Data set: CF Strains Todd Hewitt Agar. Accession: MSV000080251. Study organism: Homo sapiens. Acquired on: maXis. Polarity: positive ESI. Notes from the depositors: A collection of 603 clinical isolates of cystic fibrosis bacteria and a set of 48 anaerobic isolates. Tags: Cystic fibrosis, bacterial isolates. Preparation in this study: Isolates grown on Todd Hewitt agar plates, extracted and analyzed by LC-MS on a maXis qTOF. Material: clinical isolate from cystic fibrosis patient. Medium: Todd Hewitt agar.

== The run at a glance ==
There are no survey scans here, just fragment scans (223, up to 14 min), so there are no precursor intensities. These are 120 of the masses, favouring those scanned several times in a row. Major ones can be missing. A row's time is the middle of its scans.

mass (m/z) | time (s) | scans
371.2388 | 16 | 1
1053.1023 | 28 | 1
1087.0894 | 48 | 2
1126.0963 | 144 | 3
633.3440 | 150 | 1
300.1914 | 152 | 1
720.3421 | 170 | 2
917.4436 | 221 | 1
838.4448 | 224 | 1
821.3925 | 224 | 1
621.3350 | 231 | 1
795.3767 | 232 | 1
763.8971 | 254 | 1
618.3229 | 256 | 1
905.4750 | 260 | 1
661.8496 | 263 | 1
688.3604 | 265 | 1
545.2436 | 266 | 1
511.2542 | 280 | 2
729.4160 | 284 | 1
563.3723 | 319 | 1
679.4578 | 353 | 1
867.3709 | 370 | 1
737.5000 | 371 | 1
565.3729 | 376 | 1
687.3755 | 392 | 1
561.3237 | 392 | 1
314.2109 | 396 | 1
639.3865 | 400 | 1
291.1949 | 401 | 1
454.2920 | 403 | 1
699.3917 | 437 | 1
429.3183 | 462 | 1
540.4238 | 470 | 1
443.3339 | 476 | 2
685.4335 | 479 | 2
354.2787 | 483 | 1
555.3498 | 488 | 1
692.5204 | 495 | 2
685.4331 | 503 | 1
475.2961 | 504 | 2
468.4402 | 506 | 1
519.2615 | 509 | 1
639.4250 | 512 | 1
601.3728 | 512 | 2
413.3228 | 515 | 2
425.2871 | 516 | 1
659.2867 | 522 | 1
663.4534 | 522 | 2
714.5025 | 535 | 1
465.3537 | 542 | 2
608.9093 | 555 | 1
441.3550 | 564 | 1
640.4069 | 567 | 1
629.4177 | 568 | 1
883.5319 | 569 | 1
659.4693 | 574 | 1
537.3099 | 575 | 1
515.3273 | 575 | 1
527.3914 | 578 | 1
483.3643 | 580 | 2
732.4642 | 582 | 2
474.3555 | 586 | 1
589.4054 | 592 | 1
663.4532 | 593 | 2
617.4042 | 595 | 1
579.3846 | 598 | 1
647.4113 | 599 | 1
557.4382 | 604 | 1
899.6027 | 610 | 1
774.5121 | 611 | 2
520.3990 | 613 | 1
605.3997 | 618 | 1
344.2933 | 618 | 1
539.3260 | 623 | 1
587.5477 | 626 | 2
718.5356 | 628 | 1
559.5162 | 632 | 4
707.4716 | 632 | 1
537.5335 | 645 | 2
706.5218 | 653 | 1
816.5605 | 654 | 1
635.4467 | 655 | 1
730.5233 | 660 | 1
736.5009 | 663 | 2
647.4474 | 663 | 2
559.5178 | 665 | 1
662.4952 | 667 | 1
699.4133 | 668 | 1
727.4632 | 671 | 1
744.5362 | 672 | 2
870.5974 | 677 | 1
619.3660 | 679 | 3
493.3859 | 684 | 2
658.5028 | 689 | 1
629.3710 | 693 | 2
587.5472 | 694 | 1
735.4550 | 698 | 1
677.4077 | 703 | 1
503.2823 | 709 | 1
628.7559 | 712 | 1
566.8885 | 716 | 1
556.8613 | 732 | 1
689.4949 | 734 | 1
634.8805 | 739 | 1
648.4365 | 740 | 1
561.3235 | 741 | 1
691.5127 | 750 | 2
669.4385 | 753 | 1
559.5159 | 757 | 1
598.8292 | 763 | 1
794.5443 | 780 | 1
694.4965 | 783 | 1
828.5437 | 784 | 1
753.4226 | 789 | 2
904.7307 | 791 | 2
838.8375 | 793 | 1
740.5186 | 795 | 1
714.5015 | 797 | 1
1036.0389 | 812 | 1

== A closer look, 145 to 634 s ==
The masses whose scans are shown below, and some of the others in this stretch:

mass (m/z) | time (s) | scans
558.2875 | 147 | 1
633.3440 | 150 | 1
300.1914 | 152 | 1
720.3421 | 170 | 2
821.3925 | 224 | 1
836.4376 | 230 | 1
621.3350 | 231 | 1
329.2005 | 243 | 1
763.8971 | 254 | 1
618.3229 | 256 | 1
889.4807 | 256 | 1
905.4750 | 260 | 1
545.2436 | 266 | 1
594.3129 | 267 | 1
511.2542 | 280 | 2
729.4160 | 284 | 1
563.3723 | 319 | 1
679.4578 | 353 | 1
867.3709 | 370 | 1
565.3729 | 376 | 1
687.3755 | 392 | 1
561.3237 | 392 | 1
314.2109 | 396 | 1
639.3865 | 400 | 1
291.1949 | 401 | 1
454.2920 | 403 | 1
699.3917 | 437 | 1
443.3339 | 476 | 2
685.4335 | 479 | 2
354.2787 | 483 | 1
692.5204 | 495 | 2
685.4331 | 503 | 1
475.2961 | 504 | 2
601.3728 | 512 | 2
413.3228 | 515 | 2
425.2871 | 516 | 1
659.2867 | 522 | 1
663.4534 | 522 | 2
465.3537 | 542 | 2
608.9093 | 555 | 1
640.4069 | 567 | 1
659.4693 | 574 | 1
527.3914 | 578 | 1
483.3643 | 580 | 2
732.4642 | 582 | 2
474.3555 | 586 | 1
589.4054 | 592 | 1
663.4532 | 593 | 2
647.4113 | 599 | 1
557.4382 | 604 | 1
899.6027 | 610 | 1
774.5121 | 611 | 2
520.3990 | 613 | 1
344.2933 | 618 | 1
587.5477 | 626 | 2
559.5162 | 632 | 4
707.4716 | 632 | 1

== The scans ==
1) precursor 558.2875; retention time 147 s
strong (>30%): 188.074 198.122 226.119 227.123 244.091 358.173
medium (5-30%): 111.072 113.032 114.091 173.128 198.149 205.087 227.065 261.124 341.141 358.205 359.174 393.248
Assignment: Likely formula C23H39N7O9 ([M+H]+, ion C23H40N7O9+). This scan alone may not settle the call. (p = 0.73).
Candidates for C23H39N7O9 [M+H]+, with the chance of each: CC(C)CC(NC(=O)C(N)CO)C(=O)N1CCCC1C(=O)NC(CCC(N)=O)C(=O)NC(CC(N)=O)C(=O)O 0.12 | CCC(C)C(NC(=O)C(N)CO)C(=O)N1CCCC1C(=O)NC(CCC(N)=O)C(=O)NC(CC(N)=O)C(=O)O (in silico) 0.06 | something else 0.82

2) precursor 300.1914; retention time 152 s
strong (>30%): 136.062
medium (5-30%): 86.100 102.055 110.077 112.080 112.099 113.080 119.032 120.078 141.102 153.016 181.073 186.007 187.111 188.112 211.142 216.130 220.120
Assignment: Small ions: 102.055 C4H8NO2+.

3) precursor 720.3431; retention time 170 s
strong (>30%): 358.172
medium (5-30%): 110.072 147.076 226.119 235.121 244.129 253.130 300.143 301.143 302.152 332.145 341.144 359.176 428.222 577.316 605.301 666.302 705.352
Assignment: Candidate ion formulas, none certain: C33H54NO16+, score 0.26.

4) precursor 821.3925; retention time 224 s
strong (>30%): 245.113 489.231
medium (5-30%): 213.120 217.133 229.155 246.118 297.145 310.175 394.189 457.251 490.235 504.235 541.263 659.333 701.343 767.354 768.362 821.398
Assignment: Precursor loses 3 H2O to 767.354, C6H10O5 to 659.333.

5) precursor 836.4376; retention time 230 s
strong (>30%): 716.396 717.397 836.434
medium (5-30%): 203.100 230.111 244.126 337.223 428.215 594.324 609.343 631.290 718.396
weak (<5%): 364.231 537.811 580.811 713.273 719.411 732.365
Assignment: Tentative composition C37H63N7NaO13+. This ion alone may not settle the call. (p = 0.70)

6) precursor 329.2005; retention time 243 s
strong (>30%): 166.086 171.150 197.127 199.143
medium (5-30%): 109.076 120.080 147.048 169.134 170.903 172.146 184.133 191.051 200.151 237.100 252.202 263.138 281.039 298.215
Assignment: Small ions: 171.150 C9H19N2O+, 120.080 C8H10N+, 109.076 C6H9N2+. Candidate ion formulas, none certain: C15H29N4O2S+, score 0.10.

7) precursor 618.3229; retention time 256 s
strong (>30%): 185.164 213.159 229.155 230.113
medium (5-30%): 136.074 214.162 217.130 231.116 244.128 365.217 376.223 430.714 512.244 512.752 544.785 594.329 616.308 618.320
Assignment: Unassigned.

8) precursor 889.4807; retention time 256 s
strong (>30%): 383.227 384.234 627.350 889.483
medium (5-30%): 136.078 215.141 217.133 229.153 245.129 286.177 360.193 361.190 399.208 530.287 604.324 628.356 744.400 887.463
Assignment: Assigned product ions: 245.129 C14H17N2O2+, 229.153 C11H21N2O3+, 217.133 C13H17N2O+. Tentative composition C46H65N8O10+. (p = 0.84).
Candidates for C46H64N8O10 [M+H]+, with the chance of each: CCC(C)C(NC(=O)C1CCCN1C(=O)CNC(=O)C1CCCN1C(=O)C(Cc1ccccc1)NC(=O)C1CCCN1C(=O)C(Cc1ccc(O)cc1)NC(=O)C(N)C(C)C)C(=O)O 0.19 | something else 0.81

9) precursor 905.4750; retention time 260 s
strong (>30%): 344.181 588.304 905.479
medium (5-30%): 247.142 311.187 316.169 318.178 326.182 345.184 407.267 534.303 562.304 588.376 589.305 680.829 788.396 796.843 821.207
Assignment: Tentative composition C46H65N8O11+. (p = 0.60).
Candidates for C46H64N8O11 [M+H]+, with the chance of each: CC(NC(=O)C(NC(=O)C(N)Cc1ccccc1)C(C)C)C(=O)N1CCCC1C(=O)NC(Cc1ccccc1)C(=O)N1CCCC1C(=O)NC(CCC(=O)O)C(=O)NC(C(=O)O)C(C)C 0.20 | CC(NC(=O)C(N)C(C)C)C(=O)N1CCCC1C(=O)NC(Cc1ccccc1)C(=O)N1CCCC1C(=O)NC(CCC(=O)O)C(=O)NC(C(=O)NC(Cc1ccccc1)C(=O)O)C(C)C 0.05 | something else 0.75

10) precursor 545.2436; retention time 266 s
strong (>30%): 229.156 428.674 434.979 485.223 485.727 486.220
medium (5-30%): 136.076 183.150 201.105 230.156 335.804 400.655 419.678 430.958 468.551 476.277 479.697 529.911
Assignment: Precursor loses C2H4O2 to 485.223. Small ions: 136.076 C8H10NO+.

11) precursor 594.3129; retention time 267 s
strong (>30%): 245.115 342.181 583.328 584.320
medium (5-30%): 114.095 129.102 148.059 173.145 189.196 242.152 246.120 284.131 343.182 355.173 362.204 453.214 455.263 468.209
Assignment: Unassigned.

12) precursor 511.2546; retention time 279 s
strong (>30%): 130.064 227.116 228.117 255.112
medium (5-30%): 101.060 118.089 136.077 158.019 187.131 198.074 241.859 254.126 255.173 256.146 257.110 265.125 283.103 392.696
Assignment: Likely formula C27H34N4O6 ([M+H]+, ion C27H35N4O6+). This scan alone may not settle the call. (p = 0.89)

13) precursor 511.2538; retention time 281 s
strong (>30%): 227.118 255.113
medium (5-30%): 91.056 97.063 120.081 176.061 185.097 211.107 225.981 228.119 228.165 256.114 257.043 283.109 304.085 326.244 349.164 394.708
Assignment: Likely formula C27H34N4O6 ([M+H]+, ion C27H35N4O6+). This scan alone may not settle the call. (p = 0.88)

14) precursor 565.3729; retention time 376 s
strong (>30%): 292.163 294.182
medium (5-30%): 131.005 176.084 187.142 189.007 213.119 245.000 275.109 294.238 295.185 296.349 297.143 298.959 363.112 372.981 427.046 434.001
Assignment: Tentative composition C36H50N2NaO2+. This ion alone may not settle the call. Some main peaks are unassigned, so the spectrum may be mixed.

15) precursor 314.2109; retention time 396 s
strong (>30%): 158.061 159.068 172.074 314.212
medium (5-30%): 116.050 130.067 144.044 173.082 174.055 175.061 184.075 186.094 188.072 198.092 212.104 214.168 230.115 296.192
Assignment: Peaks explained: 198.092 C13H12NO+, 184.075 C12H10NO+, 172.074 C11H10NO+. Likely formula C20H27NO2 ([M+H]+, ion C20H28NO2+). (p = 0.80). Class: Quinolines and derivatives.
Candidates for C20H27NO2 [M+H]+, with the chance of each: 1-hydroxy-2-[(Z)-undec-4-enyl]quinolin-4-one, CCCCCCC=CCCCc1cc(=O)c2ccccc2n1O 0.10 | 2-((Z)-undec-4'-enyl)-4-hydroxyquinoline N-oxide, CCCCCCC=CCCCc1cc(O)c2ccccc2[n+]1[O-] 0.05 | 1-methoxy-3-methyl-2-[(E)-non-2-enyl]quinolin-4-one, CCCCCCC=CCc1c(C)c(=O)c2ccccc2n1OC 0.03 | something else 0.82

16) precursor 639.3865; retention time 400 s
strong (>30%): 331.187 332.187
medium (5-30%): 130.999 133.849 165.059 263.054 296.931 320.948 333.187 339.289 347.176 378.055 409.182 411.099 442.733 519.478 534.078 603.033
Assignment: Tentative composition C36H56NaO8+. (p = 0.87)

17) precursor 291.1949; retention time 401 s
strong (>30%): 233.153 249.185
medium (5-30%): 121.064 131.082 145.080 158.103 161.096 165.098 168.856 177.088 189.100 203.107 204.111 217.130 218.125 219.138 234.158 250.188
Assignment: Precursor loses C2H2O to 249.185. Peaks explained: 249.185 C16H25O2+, 233.153 C15H21O2+, 203.107 C13H15O2+. Tentative composition C18H27O3+. (p = 0.84)

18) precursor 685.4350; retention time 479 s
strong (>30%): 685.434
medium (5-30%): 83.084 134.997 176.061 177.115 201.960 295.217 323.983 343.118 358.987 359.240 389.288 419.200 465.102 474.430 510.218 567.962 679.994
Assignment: The ion is C42H63NaO4P+. This ion alone may not settle the call.

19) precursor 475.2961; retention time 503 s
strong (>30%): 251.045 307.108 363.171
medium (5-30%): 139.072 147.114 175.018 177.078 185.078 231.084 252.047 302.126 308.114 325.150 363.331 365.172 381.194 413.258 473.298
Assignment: Likely formula C28H43O4P ([M+H]+, ion C28H44O4P+). This scan alone may not settle the call. (p = 0.74).
Candidates for C28H43O4P [M+H]+, with the chance of each: bis(4-tert-butylphenyl) 2-ethylhexyl phosphate, CCCCC(CC)COP(=O)(Oc1ccc(C(C)(C)C)cc1)Oc1ccc(C(C)(C)C)cc1 0.17 | CC(C)(C)CC(C)(C)c1ccc(OP(=O)(O)Oc2ccc(C(C)(C)CC(C)(C)C)cc2)cc1 0.15 | bis(2,4-ditert-butylphenyl) hydrogen phosphate, CC(C)(C)c1ccc(OP(=O)(O)Oc2ccc(C(C)(C)C)cc2C(C)(C)C)c(C(C)(C)C)c1 0.04 | 2-hexyldecyl diphenyl phosphate, CCCCCCCCC(CCCCCC)COP(=O)(Oc1ccccc1)Oc1ccccc1 0.04 | something else 0.60

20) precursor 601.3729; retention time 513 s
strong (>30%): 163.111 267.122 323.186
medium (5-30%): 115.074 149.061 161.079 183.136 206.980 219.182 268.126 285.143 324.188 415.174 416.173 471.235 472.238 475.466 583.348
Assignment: Likely formula C35H52O8 ([M+H]+, ion C35H53O8+). (p = 0.74) Class: Benzene and substituted derivatives. This scan alone may not settle the call.

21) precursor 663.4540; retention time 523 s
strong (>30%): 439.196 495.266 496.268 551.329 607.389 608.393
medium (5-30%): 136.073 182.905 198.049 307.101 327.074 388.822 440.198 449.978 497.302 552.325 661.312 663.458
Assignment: Precursor loses C4H8 to 607.389. Tentatively Tris(2,4-di-tert-butylphenyl)phosphate, CC(C)(C)c1ccc(OP(=O)(Oc2ccc(C(C)(C)C)cc2C(C)(C)C)Oc2ccc(C(C)(C)C)cc2C(C)(C)C)c(C(C)(C)C)c1 (C42H63O4P, [M+H]+).

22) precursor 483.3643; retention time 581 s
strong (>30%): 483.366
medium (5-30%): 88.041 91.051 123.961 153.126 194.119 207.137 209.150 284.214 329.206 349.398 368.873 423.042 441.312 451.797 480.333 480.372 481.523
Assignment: Tentative composition C26H52NaO6+. This ion alone may not settle the call.

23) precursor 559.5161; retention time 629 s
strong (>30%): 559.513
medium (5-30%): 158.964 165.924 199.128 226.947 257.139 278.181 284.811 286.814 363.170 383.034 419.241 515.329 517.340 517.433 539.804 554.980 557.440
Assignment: Tentative composition C34H68N2NaO2+. This ion alone may not settle the call. Some main peaks are unassigned, so the spectrum may be mixed.

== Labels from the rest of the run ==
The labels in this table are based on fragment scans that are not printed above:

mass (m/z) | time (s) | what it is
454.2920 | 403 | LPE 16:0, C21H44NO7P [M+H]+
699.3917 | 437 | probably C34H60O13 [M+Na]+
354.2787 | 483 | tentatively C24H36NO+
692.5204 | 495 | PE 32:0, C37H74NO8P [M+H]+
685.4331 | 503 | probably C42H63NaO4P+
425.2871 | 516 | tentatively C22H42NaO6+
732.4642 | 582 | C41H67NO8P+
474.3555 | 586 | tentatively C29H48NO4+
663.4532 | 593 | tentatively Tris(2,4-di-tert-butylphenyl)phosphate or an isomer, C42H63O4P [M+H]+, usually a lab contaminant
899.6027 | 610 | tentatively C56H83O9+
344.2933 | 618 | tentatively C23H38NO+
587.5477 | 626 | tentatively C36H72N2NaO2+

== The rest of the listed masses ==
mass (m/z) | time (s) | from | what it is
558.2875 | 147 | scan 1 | probably C23H39N7O9 [M+H]+
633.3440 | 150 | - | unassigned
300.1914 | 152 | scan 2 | unassigned
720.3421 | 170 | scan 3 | unassigned
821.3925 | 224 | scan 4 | unassigned
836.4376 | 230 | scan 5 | tentatively C37H63N7NaO13+
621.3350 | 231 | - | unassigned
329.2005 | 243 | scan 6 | unassigned
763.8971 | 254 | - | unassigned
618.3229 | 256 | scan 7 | unassigned
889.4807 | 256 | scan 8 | tentatively C46H65N8O10+
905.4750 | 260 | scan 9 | tentatively C46H65N8O11+
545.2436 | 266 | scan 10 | unassigned
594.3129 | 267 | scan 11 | unassigned
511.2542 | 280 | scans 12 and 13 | probably C27H34N4O6 [M+H]+
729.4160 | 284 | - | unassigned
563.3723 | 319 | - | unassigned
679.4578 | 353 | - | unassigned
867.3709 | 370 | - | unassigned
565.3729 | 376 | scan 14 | tentatively C36H50N2NaO2+ (the spectrum may be mixed)
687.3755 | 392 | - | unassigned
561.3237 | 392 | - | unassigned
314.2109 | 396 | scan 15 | probably C20H27NO2 [M+H]+
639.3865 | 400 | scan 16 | tentatively C36H56NaO8+
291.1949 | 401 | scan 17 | tentatively C18H27O3+
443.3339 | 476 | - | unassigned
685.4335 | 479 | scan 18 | probably C42H63NaO4P+
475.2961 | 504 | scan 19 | probably C28H43O4P [M+H]+
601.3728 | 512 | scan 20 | probably C35H52O8 [M+H]+
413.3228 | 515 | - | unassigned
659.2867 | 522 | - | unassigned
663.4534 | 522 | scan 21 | tentatively Tris(2,4-di-tert-butylphenyl)phosphate, C42H63O4P [M+H]+, usually a lab contaminant
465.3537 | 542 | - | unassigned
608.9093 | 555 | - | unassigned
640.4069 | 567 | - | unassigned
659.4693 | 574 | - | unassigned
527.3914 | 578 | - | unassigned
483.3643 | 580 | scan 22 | tentatively C26H52NaO6+
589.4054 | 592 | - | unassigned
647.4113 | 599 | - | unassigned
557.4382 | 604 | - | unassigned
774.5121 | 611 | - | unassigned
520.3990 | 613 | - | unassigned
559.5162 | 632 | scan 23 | tentatively C34H68N2NaO2+ (the spectrum may be mixed)
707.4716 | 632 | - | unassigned